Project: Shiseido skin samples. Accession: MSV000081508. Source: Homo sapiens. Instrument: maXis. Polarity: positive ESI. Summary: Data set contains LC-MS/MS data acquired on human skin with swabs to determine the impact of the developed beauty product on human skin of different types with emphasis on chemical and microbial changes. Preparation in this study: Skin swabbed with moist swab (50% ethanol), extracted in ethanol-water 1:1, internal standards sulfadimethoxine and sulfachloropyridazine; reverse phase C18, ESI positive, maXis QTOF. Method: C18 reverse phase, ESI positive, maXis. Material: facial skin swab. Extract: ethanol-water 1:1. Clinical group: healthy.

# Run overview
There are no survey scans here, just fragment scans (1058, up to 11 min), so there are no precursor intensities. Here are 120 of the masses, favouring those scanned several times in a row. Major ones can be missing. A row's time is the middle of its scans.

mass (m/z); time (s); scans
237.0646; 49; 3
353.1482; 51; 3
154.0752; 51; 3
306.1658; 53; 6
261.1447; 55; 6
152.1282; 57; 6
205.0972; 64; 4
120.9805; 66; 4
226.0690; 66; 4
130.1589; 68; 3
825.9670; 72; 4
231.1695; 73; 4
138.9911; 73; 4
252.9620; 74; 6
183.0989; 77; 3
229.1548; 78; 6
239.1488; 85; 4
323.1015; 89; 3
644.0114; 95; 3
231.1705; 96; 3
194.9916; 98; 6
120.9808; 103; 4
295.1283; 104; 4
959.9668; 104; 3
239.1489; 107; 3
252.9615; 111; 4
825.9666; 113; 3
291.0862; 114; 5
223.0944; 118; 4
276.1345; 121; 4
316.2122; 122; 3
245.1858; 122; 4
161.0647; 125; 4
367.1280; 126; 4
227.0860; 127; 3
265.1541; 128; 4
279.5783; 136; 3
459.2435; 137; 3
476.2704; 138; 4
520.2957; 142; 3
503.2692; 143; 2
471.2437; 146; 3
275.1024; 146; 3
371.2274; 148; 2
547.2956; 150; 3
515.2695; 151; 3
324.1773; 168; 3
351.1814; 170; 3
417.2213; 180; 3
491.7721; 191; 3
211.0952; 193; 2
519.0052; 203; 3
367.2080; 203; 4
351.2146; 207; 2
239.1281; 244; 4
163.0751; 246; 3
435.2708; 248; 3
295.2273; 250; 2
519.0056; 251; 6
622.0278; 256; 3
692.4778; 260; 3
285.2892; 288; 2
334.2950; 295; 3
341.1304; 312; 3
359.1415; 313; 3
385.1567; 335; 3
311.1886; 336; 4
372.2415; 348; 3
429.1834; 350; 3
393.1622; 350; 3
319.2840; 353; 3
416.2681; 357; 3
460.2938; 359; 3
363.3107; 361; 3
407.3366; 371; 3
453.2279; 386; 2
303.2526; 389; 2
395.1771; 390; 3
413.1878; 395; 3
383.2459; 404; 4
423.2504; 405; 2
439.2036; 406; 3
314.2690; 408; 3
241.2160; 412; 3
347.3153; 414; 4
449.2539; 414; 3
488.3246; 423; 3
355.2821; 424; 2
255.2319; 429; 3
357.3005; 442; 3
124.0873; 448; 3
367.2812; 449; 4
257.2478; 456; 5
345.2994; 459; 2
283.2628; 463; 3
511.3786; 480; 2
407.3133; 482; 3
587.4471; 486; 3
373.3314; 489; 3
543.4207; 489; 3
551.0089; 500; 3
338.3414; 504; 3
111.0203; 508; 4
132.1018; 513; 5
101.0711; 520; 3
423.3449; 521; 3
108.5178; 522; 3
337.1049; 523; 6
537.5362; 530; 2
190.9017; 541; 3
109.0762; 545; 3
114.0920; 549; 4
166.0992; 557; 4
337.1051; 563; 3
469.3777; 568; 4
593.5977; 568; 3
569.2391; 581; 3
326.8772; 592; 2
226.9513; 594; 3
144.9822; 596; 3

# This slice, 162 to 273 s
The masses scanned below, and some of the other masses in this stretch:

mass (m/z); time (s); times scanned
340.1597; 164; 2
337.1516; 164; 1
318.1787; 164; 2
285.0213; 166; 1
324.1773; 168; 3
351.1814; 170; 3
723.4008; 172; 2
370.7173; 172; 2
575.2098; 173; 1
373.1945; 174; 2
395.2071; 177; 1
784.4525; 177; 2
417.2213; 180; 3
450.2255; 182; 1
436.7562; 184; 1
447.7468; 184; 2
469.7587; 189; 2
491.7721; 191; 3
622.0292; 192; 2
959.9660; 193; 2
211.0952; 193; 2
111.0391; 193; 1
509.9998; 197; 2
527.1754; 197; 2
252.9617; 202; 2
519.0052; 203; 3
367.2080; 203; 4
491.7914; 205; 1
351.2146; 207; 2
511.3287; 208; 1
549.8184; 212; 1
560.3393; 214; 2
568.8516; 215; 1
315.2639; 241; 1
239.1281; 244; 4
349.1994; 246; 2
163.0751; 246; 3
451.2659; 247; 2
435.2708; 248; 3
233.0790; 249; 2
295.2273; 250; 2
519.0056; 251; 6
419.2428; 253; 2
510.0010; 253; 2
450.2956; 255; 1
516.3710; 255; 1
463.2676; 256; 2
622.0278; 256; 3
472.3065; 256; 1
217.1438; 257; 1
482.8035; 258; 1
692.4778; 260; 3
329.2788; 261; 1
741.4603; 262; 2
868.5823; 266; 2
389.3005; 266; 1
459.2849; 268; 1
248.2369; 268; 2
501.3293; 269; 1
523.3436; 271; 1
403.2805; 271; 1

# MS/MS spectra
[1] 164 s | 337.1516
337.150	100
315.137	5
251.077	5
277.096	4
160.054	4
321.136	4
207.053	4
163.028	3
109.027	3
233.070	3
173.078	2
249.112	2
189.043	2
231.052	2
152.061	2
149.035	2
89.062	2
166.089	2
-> Small ions: 89.062 C4H9O2+.

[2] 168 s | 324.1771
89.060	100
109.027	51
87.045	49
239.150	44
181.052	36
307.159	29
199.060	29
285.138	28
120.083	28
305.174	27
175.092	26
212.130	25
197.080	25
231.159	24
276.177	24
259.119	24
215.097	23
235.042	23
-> Small ions: 89.060 C4H9O2+, 87.045 C4H7O2+.

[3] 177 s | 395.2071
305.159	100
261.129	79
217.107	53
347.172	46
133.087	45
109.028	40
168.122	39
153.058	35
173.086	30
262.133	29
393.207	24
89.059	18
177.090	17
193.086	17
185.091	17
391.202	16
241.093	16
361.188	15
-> Small ions: 89.059 C4H9O2+.

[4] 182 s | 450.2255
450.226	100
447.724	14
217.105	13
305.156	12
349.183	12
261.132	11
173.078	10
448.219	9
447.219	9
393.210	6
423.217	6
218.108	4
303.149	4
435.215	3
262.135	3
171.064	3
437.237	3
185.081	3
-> Neutral losses: HCN to 423.217.

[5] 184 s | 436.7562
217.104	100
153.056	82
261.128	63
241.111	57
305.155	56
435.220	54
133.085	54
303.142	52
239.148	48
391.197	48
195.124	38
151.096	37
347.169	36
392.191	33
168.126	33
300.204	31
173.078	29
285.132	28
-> Not annotated.

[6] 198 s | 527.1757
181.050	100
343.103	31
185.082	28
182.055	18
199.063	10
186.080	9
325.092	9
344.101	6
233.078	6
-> Tentatively COc1cc(C(=O)OCC2OC(Oc3cc(OC)c(OC)c(OC)c3)C(O)C(O)C2O)cc(OC)c1O or a related isomer (C24H30O13, [M+H]+).
Peak assignments: 181.050 C9H9O4+; 185.082 C9H13O4+; 325.092 C15H17O8+; 343.103 C15H19O9+ loss of C9H12O4
Possible structures for C24H30O13 [M+H]+ (probability): COc1cc(C(=O)OCC2OC(Oc3cc(OC)c(OC)c(OC)c3)C(O)C(O)C2O)cc(OC)c1O 12%; COc1cc(OC)c(OC2OC(COC(=O)c3cc(OC)c(O)c(OC)c3)C(O)C(O)C2O)c(OC)c1 (in silico) 4%; not listed 84%

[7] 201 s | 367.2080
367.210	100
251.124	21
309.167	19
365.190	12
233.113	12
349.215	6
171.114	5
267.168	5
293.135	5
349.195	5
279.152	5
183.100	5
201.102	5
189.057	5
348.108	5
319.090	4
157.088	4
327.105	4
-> Best ion formula, uncertain: C18H32NaO6+. This ion alone may not settle the call.

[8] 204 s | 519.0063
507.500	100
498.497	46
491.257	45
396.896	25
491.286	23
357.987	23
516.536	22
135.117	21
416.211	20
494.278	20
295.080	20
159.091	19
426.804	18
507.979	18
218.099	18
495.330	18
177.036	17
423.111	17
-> Small ions: 135.117 C10H15+.

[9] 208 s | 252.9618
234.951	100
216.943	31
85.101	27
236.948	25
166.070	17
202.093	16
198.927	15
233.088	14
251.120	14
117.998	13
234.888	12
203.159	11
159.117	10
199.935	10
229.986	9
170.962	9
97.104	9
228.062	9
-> Likely inorganic or metal-containing ion. This scan alone may not settle the call.

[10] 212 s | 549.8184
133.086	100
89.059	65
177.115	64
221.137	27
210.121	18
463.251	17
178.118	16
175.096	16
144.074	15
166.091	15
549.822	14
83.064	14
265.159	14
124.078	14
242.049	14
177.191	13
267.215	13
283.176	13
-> Small ions: 124.078 C7H10NO+, 89.059 C4H9O2+.

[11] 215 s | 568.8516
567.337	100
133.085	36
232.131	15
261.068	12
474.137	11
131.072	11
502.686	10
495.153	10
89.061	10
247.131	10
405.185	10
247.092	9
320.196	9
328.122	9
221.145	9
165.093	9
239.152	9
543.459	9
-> Small ions: 89.061 C4H9O2+.

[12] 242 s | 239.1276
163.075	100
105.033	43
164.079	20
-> Ion C13H19O4+, likely [M+H]+ of C13H18O4; structure open. Likely class: Benzene and substituted derivatives. This scan alone may not settle the call.
Peak assignments: 105.033 C7H5O+ loss of C6H14O3; 163.075 C10H11O2+ loss of C3H8O2
Possible structures for C13H18O4 [M+H]+ (probability): 1-(2-hydroxypropoxy)propan-2-yl benzoate, CC(O)COCC(C)OC(=O)c1ccccc1 17%; 1-(1-hydroxypropan-2-yloxy)propan-2-yl benzoate, CC(CO)OCC(C)OC(=O)c1ccccc1 8%; 2-(2-hydroxypropoxy)propyl benzoate, CC(O)COC(C)COC(=O)c1ccccc1 8%; 3-(3-hydroxypropoxy)propyl benzoate, O=C(OCCCOCCCO)c1ccccc1 5%; 2-(1-hydroxypropan-2-yloxy)propyl benzoate, CC(CO)OC(C)COC(=O)c1ccccc1 4%; not listed 58%

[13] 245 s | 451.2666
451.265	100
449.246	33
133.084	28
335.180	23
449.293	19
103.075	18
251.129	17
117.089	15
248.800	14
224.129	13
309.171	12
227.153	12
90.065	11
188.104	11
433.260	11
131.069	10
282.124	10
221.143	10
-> Neutral losses: H2O to 433.260.

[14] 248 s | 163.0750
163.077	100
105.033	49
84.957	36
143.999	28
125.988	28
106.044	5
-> Composition C10H11O2+; not identified further. May be an in-source fragment.

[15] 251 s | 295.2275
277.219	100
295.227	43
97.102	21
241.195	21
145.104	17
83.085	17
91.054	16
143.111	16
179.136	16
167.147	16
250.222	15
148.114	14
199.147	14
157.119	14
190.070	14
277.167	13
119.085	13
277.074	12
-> Composition C18H31O3+; not identified further.
Peak assignments: 83.085 C6H11+; 91.054 C7H7+; 97.102 C7H13+ loss of C11H18O3; 119.085 C9H11+ loss of C9H20O3; 199.147 C15H19+; 241.195 C18H25+ loss of 3 H2O; 277.219 C18H29O2+ loss of H2O; 295.227 C18H31O3+ precursor

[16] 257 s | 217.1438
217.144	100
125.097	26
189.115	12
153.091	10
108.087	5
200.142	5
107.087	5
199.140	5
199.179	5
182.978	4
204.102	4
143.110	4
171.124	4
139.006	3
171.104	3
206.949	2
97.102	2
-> Ion C11H21O4+, likely [M+H]+ of C11H20O4; structure open.
Peak assignments: 97.102 C7H13+ loss of C4H8O4; 107.087 C8H11+; 125.097 C8H13O+ loss of C3H8O3; 153.091 C9H13O2+; 217.144 C11H21O4+ precursor
Possible structures for C11H20O4 [M+H]+ (probability): azelaic acid monoethyl ester, CCOC(=O)CCCCCCCC(=O)O 34%; ethyl 3-hydroxy-2-oxononanoate, CCCCCCC(O)C(=O)C(=O)OCC 4%; not listed 62%

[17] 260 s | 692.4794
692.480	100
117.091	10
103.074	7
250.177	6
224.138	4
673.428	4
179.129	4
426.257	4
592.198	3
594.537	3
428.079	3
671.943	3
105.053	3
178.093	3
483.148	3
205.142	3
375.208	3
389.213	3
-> Small ions: 105.053 C4H9O3+.

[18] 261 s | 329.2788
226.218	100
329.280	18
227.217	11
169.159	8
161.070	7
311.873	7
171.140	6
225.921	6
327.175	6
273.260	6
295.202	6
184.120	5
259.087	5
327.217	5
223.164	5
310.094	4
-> Best ion formula, uncertain: C18H37N2O3+. This ion alone may not settle the call.
Peak assignments: 169.159 C11H21O+ loss of C7H16N2O2; 171.140 C10H19O2+ loss of C8H18N2O; 226.218 C14H28NO+ loss of C4H9NO2

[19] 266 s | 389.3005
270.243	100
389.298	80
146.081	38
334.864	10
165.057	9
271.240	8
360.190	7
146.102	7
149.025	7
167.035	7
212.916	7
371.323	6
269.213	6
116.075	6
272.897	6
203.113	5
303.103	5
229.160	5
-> Small ions: 146.081 C6H12NO3+. Tentative formulas, best first: C20H41N2O5+, score 0.19.

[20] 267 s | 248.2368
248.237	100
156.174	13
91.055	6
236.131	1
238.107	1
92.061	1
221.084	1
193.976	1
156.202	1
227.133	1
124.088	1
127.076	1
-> Tentatively Benzyl-dimethyl-octylammonium, CCCCCCCC[N+](C)(C)Cc1ccccc1 (C17H30N, [M]+).
Peak assignments: 91.055 C7H7+ loss of C10H23N; 156.174 C10H22N+ loss of C7H8; 248.237 C17H30N+ precursor
Possible structures for C17H30N [M]+ (probability): Benzyl-dimethyl-octylammonium, CCCCCCCC[N+](C)(C)Cc1ccccc1 61%; not listed 39%

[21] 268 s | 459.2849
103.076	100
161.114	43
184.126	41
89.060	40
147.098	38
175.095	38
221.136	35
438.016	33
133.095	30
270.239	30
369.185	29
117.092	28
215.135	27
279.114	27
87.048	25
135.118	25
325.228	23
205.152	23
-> Small ions: 135.118 C10H15+, 89.060 C4H9O2+.

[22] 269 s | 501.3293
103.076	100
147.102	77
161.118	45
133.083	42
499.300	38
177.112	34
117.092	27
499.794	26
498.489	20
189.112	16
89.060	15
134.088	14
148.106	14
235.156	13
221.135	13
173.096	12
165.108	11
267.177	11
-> Best ion formula, uncertain: C23H49O11+.
Peak assignments: 89.060 C4H9O2+; 103.076 C5H11O2+; 117.092 C6H13O2+; 147.102 C7H15O3+; 161.118 C8H17O3+; 173.096 C12H13O+; 177.112 C8H17O4+; 189.112 C9H17O4+; 221.135 C17H17+; 235.156 C11H23O5+; 267.177 C19H23O+

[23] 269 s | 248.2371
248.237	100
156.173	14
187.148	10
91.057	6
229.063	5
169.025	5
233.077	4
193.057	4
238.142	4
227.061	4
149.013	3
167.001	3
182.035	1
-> Best ion formula, uncertain: C17H30N+.

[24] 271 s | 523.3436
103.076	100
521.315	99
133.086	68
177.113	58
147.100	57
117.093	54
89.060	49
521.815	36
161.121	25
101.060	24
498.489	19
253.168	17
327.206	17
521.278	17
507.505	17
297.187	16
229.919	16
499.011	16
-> Small ions: 117.093 C6H13O2+, 89.060 C4H9O2+.

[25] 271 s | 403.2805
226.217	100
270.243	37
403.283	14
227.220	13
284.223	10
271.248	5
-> Best ion formula, uncertain: C20H39N2O6+.
Peak assignments: 226.217 C14H28NO+ loss of C6H11NO5; 270.243 C16H32NO2+ loss of C4H7NO4; 284.223 C16H30NO3+ loss of C4H9NO3; 403.283 C20H39N2O6+ precursor
Possible structures for C20H38N2O6 [M+H]+ (probability): CCCCCCCCCCCC(=O)N(CCO)CCN(CC(=O)O)CC(=O)O 28%; CCCCCCCCCCCC(=O)NCCN(CCOCC(=O)O)CC(=O)O 10%; not listed 62%

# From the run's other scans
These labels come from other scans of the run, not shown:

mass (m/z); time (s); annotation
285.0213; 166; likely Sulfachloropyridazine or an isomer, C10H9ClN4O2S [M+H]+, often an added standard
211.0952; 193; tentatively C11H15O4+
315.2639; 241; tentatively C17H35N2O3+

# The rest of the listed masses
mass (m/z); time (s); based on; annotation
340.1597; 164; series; probably an ethoxylated polymer, one of a series 44.026 Da apart in neutral mass
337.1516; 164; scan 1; not assigned
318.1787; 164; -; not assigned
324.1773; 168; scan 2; not assigned
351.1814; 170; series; probably an ethoxylated polymer, one of a series 44.026 Da apart in neutral mass
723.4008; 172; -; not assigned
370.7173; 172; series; probably an ethoxylated polymer, one of a series 44.026 Da apart in neutral mass
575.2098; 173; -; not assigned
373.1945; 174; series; probably an ethoxylated polymer, one of a series 44.026 Da apart in neutral mass
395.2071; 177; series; probably an ethoxylated polymer, one of a series 44.026 Da apart in neutral mass
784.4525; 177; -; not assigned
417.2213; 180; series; probably an ethoxylated polymer, one of a series 44.026 Da apart in neutral mass
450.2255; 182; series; probably an ethoxylated polymer, one of a series 44.026 Da apart in neutral mass
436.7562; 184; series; probably an ethoxylated polymer, one of a series 44.026 Da apart in neutral mass
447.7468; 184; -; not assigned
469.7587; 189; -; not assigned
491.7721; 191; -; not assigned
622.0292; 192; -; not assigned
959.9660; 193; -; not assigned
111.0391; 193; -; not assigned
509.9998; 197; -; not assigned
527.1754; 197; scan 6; tentatively COc1cc(C(=O)OCC2OC(Oc3cc(OC)c(OC)c(OC)c3)C(O)C(O)C2O)cc(OC)c1O or an isomer, C24H30O13 [M+H]+
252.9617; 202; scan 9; probably an inorganic or metal-containing ion
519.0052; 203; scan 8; not assigned
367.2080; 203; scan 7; tentatively C18H32NaO6+
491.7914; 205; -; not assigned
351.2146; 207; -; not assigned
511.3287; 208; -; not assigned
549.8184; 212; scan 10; not assigned
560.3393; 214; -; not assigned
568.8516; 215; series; probably an ethoxylated polymer, one of a series 44.026 Da apart in neutral mass
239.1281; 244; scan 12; probably C13H18O4 [M+H]+
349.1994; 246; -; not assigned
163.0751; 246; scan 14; probably C10H11O2+
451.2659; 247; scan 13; not assigned
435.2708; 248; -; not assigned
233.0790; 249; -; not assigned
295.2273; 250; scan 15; C18H31O3+
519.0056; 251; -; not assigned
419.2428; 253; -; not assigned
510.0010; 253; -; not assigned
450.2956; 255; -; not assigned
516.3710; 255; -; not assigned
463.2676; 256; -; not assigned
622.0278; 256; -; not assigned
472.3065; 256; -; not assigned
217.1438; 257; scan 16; probably C11H20O4 [M+H]+
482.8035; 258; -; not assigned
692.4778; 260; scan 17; not assigned
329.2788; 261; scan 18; tentatively C18H37N2O3+
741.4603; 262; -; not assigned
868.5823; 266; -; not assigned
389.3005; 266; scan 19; not assigned
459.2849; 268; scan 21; not assigned
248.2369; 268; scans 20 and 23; tentatively Benzyl-dimethyl-octylammonium, C17H30N [M]+, usually a lab contaminant
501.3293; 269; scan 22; tentatively C23H49O11+
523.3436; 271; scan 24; not assigned
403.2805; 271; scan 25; tentatively C20H39N2O6+